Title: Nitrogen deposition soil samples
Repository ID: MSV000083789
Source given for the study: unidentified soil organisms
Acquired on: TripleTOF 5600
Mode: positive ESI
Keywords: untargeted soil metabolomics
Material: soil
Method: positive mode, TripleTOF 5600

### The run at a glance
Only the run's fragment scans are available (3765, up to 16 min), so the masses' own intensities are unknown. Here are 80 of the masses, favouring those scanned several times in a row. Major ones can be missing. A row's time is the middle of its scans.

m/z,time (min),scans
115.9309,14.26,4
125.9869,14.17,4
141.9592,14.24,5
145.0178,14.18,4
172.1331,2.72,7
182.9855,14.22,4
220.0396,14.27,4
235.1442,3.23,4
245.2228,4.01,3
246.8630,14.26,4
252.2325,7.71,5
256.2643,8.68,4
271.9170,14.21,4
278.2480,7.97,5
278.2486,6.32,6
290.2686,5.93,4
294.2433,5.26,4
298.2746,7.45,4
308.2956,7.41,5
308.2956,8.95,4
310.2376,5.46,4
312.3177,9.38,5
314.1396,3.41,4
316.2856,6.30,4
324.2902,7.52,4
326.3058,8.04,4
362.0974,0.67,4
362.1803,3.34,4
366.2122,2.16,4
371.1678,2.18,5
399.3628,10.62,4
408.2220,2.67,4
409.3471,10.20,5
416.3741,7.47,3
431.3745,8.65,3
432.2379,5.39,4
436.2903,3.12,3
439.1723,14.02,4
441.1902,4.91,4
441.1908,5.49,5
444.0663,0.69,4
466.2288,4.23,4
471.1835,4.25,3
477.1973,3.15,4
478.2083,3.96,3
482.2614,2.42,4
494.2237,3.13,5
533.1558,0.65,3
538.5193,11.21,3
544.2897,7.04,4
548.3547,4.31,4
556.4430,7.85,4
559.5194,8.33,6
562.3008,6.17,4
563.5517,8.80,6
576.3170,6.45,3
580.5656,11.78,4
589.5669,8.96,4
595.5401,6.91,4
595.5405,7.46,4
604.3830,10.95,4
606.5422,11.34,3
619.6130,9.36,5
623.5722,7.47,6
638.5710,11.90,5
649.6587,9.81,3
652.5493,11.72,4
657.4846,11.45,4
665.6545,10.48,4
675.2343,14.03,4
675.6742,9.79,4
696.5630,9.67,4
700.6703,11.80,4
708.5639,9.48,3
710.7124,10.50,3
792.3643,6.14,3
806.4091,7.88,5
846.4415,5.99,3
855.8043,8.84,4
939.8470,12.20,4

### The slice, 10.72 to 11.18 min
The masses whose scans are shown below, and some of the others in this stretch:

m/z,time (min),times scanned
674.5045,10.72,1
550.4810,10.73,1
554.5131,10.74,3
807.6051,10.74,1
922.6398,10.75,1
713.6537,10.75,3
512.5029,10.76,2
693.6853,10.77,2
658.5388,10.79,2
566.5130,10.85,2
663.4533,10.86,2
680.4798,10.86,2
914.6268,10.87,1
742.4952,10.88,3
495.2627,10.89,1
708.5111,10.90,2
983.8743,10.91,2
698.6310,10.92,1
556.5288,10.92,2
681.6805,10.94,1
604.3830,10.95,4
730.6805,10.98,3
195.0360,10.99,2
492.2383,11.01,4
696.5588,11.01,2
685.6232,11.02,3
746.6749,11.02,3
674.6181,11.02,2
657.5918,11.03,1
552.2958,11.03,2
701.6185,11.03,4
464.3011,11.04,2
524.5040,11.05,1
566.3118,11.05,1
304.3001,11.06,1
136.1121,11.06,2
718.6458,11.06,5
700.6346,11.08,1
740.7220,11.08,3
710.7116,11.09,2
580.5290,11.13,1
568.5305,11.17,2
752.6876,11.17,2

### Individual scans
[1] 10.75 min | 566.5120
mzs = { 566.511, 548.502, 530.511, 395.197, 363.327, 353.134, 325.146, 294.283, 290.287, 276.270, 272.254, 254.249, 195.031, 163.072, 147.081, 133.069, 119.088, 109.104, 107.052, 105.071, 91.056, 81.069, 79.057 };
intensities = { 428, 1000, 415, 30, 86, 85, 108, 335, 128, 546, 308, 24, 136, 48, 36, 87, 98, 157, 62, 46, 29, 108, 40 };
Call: A weak lead: Cer 35:2;O3, C35H67NO4, [M+H]+.
Assigned peaks:
  81.069 C6H9+
  105.071 C8H9+
  276.270 C19H34N+
  290.287 C20H36N+
  294.283 C19H36NO+
  363.327 C24H43O2+
  548.502 C35H66NO3+ (loss of H2O)
  566.511 C35H68NO4+ (precursor)

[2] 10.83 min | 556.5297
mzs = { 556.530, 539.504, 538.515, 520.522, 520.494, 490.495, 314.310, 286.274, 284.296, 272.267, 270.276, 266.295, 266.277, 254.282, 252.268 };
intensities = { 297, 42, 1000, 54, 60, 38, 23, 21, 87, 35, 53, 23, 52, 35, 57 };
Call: A weak lead: Cer 34:0;O3, C34H69NO4, [M+H]+.
Assigned peaks:
  252.268 C17H34N+
  284.296 C18H38NO+
  538.515 C34H68NO3+ (loss of H2O)
  539.504 C34H67O4+ (loss of NH3)
  556.530 C34H70NO4+ (precursor)

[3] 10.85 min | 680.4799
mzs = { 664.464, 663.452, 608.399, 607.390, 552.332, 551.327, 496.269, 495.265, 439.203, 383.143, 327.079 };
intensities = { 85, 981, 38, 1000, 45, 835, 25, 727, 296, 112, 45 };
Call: Likely Tris(2,4-di-tert-butylphenyl)phosphate, CC(C)(C)c1ccc(OP(=O)(Oc2ccc(C(C)(C)C)cc2C(C)(C)C)Oc2ccc(C(C)(C)C)cc2C(C)(C)C)c(C(C)(C)C)c1 (C42H63O4P, [M+NH4]+).
Chance of each structure for C42H63O4P [M+NH4]+:
  0.72 Tris(2,4-di-tert-butylphenyl)phosphate, CC(C)(C)c1ccc(OP(=O)(Oc2ccc(C(C)(C)C)cc2C(C)(C)C)Oc2ccc(C(C)(C)C)cc2C(C)(C)C)c(C(C)(C)C)c1
  0.04 tris(3,5-ditert-butylphenyl) phosphate, CC(C)(C)c1cc(OP(=O)(Oc2cc(C(C)(C)C)cc(C(C)(C)C)c2)Oc2cc(C(C)(C)C)cc(C(C)(C)C)c2)cc(C(C)(C)C)c1
  0.24 not listed
Assigned peaks:
  383.143 C22H24O4P+
  439.203 C26H32O4P+
  495.265 C30H40O4P+
  551.327 C34H48O4P+
  607.390 C38H56O4P+ (loss of C4H11N)
  663.452 C42H64O4P+ (loss of NH3)

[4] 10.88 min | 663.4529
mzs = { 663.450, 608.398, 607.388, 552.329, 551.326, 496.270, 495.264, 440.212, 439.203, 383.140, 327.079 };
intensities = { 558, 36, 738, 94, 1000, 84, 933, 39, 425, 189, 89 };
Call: Comes out with scan 3, and together they fit one molecule, C42H63O4P, as [M+NH4]+ there and [M+H]+ here. [M+H]+ of Tris(2,4-di-tert-butylphenyl)phosphate (C42H63O4P); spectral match. CC(C)(C)c1ccc(OP(=O)(Oc2ccc(C(C)(C)C)cc2C(C)(C)C)Oc2ccc(C(C)(C)C)cc2C(C)(C)C)c(C(C)(C)C)c1.
Assigned peaks:
  383.140 C22H24O4P+
  439.203 C26H32O4P+
  495.264 C30H40O4P+
  551.326 C34H48O4P+
  607.388 C38H56O4P+ (loss of C4H8)
  663.450 C42H64O4P+ (precursor)

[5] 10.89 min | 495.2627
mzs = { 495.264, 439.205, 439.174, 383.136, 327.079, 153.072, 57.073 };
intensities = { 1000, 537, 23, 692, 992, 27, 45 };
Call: Ion formula C30H40O4P+; adduct and structure open. Likely class: Organic phosphoric acids and derivatives. Possibly formed in the source.
Assigned peaks:
  327.079 C18H16O4P+
  439.205 C26H32O4P+ (loss of C4H8)
  495.264 C30H40O4P+ (precursor)

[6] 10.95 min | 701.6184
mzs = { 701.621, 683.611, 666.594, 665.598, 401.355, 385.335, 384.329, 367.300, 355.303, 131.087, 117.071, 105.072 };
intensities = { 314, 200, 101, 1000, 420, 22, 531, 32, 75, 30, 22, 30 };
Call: Tentatively CCCCCCC(O)CCCCCCCCCCC(=O)NCc1cccc(CNC(=O)CCCCCCCCCCC(O)CCCCCC)c1 or a related isomer (C44H80N2O4, [M+H]+).
Assigned peaks:
  355.303 C25H39O+
  384.329 C26H42NO+
  401.355 C26H45N2O+
  665.598 C44H77N2O2+ (loss of 2 H2O)
  683.611 C44H79N2O3+ (loss of H2O)
  701.621 C44H81N2O4+ (precursor)

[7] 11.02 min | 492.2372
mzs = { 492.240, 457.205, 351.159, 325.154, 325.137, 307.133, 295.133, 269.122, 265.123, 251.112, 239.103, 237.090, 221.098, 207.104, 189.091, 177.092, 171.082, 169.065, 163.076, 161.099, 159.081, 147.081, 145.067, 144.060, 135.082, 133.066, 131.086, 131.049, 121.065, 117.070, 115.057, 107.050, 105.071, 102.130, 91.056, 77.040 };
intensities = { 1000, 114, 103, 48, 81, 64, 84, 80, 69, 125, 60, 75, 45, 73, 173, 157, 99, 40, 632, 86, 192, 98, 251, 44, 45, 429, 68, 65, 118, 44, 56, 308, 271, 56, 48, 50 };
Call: C29H34NO6+; most likely C29H30O6 as [M+NH4]+. No structure assigned.
Chance of each structure for C29H30O6 [M+NH4]+:
  0.09 c1ccc(OCC2CO2)c(Cc2cccc(Cc3ccccc3OCC3CO3)c2OCC2CO2)c1
  0.06 CC(c1ccc(OCC2CO2)cc1)(c1ccc(OCC2CO2)cc1)c1ccc(OCC2CO2)cc1
  0.04 c1cc(OCC2CO2)ccc1Cc1ccc(Cc2ccc(OCC3CO3)cc2)c(OCC2CO2)c1
  0.81 not listed
Assigned peaks:
  77.040 C6H5+
  91.056 C7H7+
  105.071 C8H9+
  107.050 C7H7O+
  117.070 C9H9+
  121.065 C8H9O+
  131.049 C9H7O+
  131.086 C10H11+
  133.066 C9H9O+
  135.082 C9H11O+
  147.081 C10H11O+
  159.081 C11H11O+
  163.076 C10H11O2+
  169.065 C12H9O+
  171.082 C12H11O+
  177.092 C11H13O2+
  189.091 C12H13O2+
  221.098 C16H13O+
  237.090 C16H13O2+
  265.123 C18H17O2+
  295.133 C19H19O3+
  307.133 C20H19O3+
  351.159 C22H23O4+
  457.205 C29H29O5+ (loss of H2O + NH3)
  492.240 C29H34NO6+ (precursor)

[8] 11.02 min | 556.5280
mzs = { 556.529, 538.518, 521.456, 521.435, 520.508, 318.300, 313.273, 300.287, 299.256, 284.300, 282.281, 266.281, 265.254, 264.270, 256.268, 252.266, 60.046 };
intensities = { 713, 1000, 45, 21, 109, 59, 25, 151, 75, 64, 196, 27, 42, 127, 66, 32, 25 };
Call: Likely the lipid Cer 34:0;O3 (C34H69NO4, [M+H]+).
Assigned peaks:
  264.270 C18H34N+
  265.254 C18H33O+
  282.281 C18H36NO+
  318.300 C18H40NO3+
  520.508 C34H66NO2+ (loss of 2 H2O)
  538.518 C34H68NO3+ (loss of H2O)
  556.529 C34H70NO4+ (precursor)

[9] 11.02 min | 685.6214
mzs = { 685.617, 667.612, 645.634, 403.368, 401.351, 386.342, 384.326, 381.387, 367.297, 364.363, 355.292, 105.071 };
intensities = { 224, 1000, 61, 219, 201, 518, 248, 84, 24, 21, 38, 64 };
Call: C44H81N2O3+; most likely C44H80N2O3 as [M+H]+. No structure assigned.
Chance of each structure for C44H80N2O3 [M+H]+:
  0.12 CCCCCCCCCCCCCCCCCC(=O)NCc1cccc(CNC(=O)CCCCCCCCCCC(O)CCCCCC)c1
  0.03 CCCCCCCCCCCCCCCCCC(=O)NCc1cccc(CNC(=O)CCCCCCCCCCCCCCCCCO)c1 (in silico)
  0.85 not listed
Assigned peaks:
  105.071 C8H9+
  381.387 C24H49N2O+
  384.326 C26H42NO+
  386.342 C26H44NO+
  401.351 C26H45N2O+
  403.368 C26H47N2O+
  667.612 C44H79N2O2+ (loss of H2O)

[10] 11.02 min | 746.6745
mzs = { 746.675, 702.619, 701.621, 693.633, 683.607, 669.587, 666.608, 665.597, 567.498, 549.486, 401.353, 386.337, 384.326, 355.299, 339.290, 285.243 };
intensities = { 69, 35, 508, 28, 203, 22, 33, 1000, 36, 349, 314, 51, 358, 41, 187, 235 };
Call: Ranked ion formulas (unconfirmed): C46H88N3O4+ 0.12. Mass differences fit C2H7N to 701.621.

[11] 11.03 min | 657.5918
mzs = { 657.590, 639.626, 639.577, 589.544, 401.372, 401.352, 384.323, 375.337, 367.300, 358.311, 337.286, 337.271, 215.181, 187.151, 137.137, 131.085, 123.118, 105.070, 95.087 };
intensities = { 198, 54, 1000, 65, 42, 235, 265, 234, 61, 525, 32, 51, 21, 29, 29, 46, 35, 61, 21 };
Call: C42H77N2O3+; most likely C42H76N2O3 as [M+H]+. No structure assigned. Likely class: Fatty Acyls.
Assigned peaks:
  105.070 C8H9+
  131.085 C10H11+
  337.271 C21H37O3+
  358.311 C24H40NO+
  367.300 C21H39N2O3+
  375.337 C24H43N2O+
  384.323 C26H42NO+
  401.352 C26H45N2O+
  401.372 C23H49N2O3+
  589.544 C41H69N2+
  657.590 C42H77N2O3+ (precursor)

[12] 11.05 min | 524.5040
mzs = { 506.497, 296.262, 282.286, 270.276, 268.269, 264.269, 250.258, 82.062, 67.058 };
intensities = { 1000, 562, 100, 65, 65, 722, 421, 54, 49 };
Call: Likely the lipid Cer 33:1;O2 (C33H65NO3, [M+H]+).
Assigned peaks:
  264.269 C18H34N+
  296.262 C18H34NO2+
  506.497 C33H64NO2+ (loss of H2O)

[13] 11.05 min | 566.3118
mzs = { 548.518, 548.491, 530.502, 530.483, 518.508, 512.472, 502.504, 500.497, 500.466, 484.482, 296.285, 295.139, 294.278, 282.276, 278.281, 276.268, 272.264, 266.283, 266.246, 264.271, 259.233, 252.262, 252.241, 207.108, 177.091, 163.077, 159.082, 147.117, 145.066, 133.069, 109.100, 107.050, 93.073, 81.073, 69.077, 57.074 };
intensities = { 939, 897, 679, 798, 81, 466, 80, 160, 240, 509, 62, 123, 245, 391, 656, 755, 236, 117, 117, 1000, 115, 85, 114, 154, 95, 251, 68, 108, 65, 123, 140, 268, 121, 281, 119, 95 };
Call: Small ions: 147.117 C11H15+.

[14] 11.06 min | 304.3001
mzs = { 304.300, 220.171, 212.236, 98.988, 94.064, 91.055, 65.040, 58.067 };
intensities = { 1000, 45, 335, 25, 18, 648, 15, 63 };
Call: Ion formula C21H38N+; adduct and structure open.
Assigned peaks:
  91.055 C7H7+
  212.236 C14H30N+ (loss of C7H8)
  304.300 C21H38N+ (precursor)

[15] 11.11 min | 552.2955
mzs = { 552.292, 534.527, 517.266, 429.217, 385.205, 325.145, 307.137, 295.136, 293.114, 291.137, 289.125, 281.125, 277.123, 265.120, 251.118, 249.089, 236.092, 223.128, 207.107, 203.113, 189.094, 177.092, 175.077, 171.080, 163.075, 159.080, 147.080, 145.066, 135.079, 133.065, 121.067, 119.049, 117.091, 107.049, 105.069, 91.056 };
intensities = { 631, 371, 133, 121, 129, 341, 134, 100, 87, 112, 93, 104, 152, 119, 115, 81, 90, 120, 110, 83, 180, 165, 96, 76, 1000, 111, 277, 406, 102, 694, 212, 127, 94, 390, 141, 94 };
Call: Ion formula probably C32H42NO7+.
Assigned peaks:
  105.069 C8H9+
  107.049 C7H7O+
  117.091 C6H13O2+
  119.049 C8H7O+
  121.067 C8H9O+
  133.065 C9H9O+
  145.066 C10H9O+
  147.080 C10H11O+
  159.080 C11H11O+
  163.075 C10H11O2+
  171.080 C12H11O+
  175.077 C11H11O2+
  177.092 C11H13O2+
  236.092 C12H14NO4+
  277.123 C19H17O2+
  289.125 C20H17O2+
  291.137 C20H19O2+
  325.145 C20H21O4+
  552.292 C32H42NO7+ (precursor)

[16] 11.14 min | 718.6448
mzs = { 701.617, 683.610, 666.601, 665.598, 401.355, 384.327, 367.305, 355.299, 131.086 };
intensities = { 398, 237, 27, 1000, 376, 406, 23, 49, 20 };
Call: C44H84N3O4+; most likely C44H80N2O4 as [M+NH4]+. No structure assigned.
Assigned peaks:
  384.327 C26H42NO+
  401.355 C26H45N2O+
  665.598 C44H77N2O2+ (loss of 2 H2O + NH3)
  683.610 C44H79N2O3+ (loss of H2O + NH3)
  701.617 C44H81N2O4+ (loss of NH3)

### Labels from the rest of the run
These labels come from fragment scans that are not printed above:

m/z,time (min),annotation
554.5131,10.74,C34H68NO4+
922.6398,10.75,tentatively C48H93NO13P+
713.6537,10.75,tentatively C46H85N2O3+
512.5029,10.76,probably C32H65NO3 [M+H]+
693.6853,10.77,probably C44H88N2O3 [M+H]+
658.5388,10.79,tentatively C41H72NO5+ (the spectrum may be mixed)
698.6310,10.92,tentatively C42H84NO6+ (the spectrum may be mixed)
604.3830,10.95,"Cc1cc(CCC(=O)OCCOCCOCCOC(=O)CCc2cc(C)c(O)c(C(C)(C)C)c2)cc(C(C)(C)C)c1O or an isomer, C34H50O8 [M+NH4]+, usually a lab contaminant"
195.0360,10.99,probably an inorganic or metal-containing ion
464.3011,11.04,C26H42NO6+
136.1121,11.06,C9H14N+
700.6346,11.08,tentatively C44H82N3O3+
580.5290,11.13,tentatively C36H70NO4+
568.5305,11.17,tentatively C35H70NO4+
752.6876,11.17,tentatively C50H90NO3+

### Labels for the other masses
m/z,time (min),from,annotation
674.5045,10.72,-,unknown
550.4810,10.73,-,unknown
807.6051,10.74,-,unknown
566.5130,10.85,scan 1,"tentatively Cer 35:2;O3, C35H67NO4 [M+H]+"
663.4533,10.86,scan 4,"putatively Tris(2,4-di-tert-butylphenyl)phosphate, C42H63O4P [M+H]+, usually a lab contaminant"
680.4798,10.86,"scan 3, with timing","probably [M+NH4]+ of the molecule that gives 663.4533 (putatively Tris(2,4-di-tert-butylphenyl)phosphate), usually a lab contaminant"
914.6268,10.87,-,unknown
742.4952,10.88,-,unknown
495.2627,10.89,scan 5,C30H40O4P+
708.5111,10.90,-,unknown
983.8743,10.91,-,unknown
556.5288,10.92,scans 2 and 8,"likely Cer 34:0;O3, C34H69NO4 [M+H]+"
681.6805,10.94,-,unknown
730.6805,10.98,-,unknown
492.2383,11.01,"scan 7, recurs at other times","probably C29H30O6 [M+NH4]+ (perhaps background, or a peak's tail)"
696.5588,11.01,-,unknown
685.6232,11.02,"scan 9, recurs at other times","probably C44H80N2O3 [M+H]+ (perhaps background, or a peak's tail)"
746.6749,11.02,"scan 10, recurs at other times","unknown (perhaps background, or a peak's tail)"
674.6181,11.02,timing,probably [M+NH4]+ of the molecule that gives 657.5918 (C42H76N2O3)
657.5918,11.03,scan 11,probably C42H76N2O3 [M+H]+
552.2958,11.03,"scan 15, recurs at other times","tentatively C32H42NO7+ (perhaps background, or a peak's tail)"
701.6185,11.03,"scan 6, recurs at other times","tentatively CCCCCCC(O)CCCCCCCCCCC(=O)NCc1cccc(CNC(=O)CCCCCCCCCCC(O)CCCCCC)c1 or an isomer, C44H80N2O4 [M+H]+, usually a lab contaminant (perhaps background, or a peak's tail)"
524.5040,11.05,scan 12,"likely Cer 33:1;O2, C33H65NO3 [M+H]+"
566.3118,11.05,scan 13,unknown
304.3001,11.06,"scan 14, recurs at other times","C21H38N+ (perhaps background, or a peak's tail)"
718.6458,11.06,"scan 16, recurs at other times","probably C44H80N2O4 [M+NH4]+ (perhaps background, or a peak's tail)"
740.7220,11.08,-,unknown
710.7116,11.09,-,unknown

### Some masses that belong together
- At 10.86 min, 2 masses probably come from one molecule, putatively Tris(2,4-di-tert-butylphenyl)phosphate (C42H63O4P), usually a lab contaminant: 663.4533 [M+H]+ and 680.4798 [M+NH4]+.
- At 11.03 min, 2 masses probably come from one molecule, C42H76N2O3: 657.5918 [M+H]+ and 674.6181 [M+NH4]+.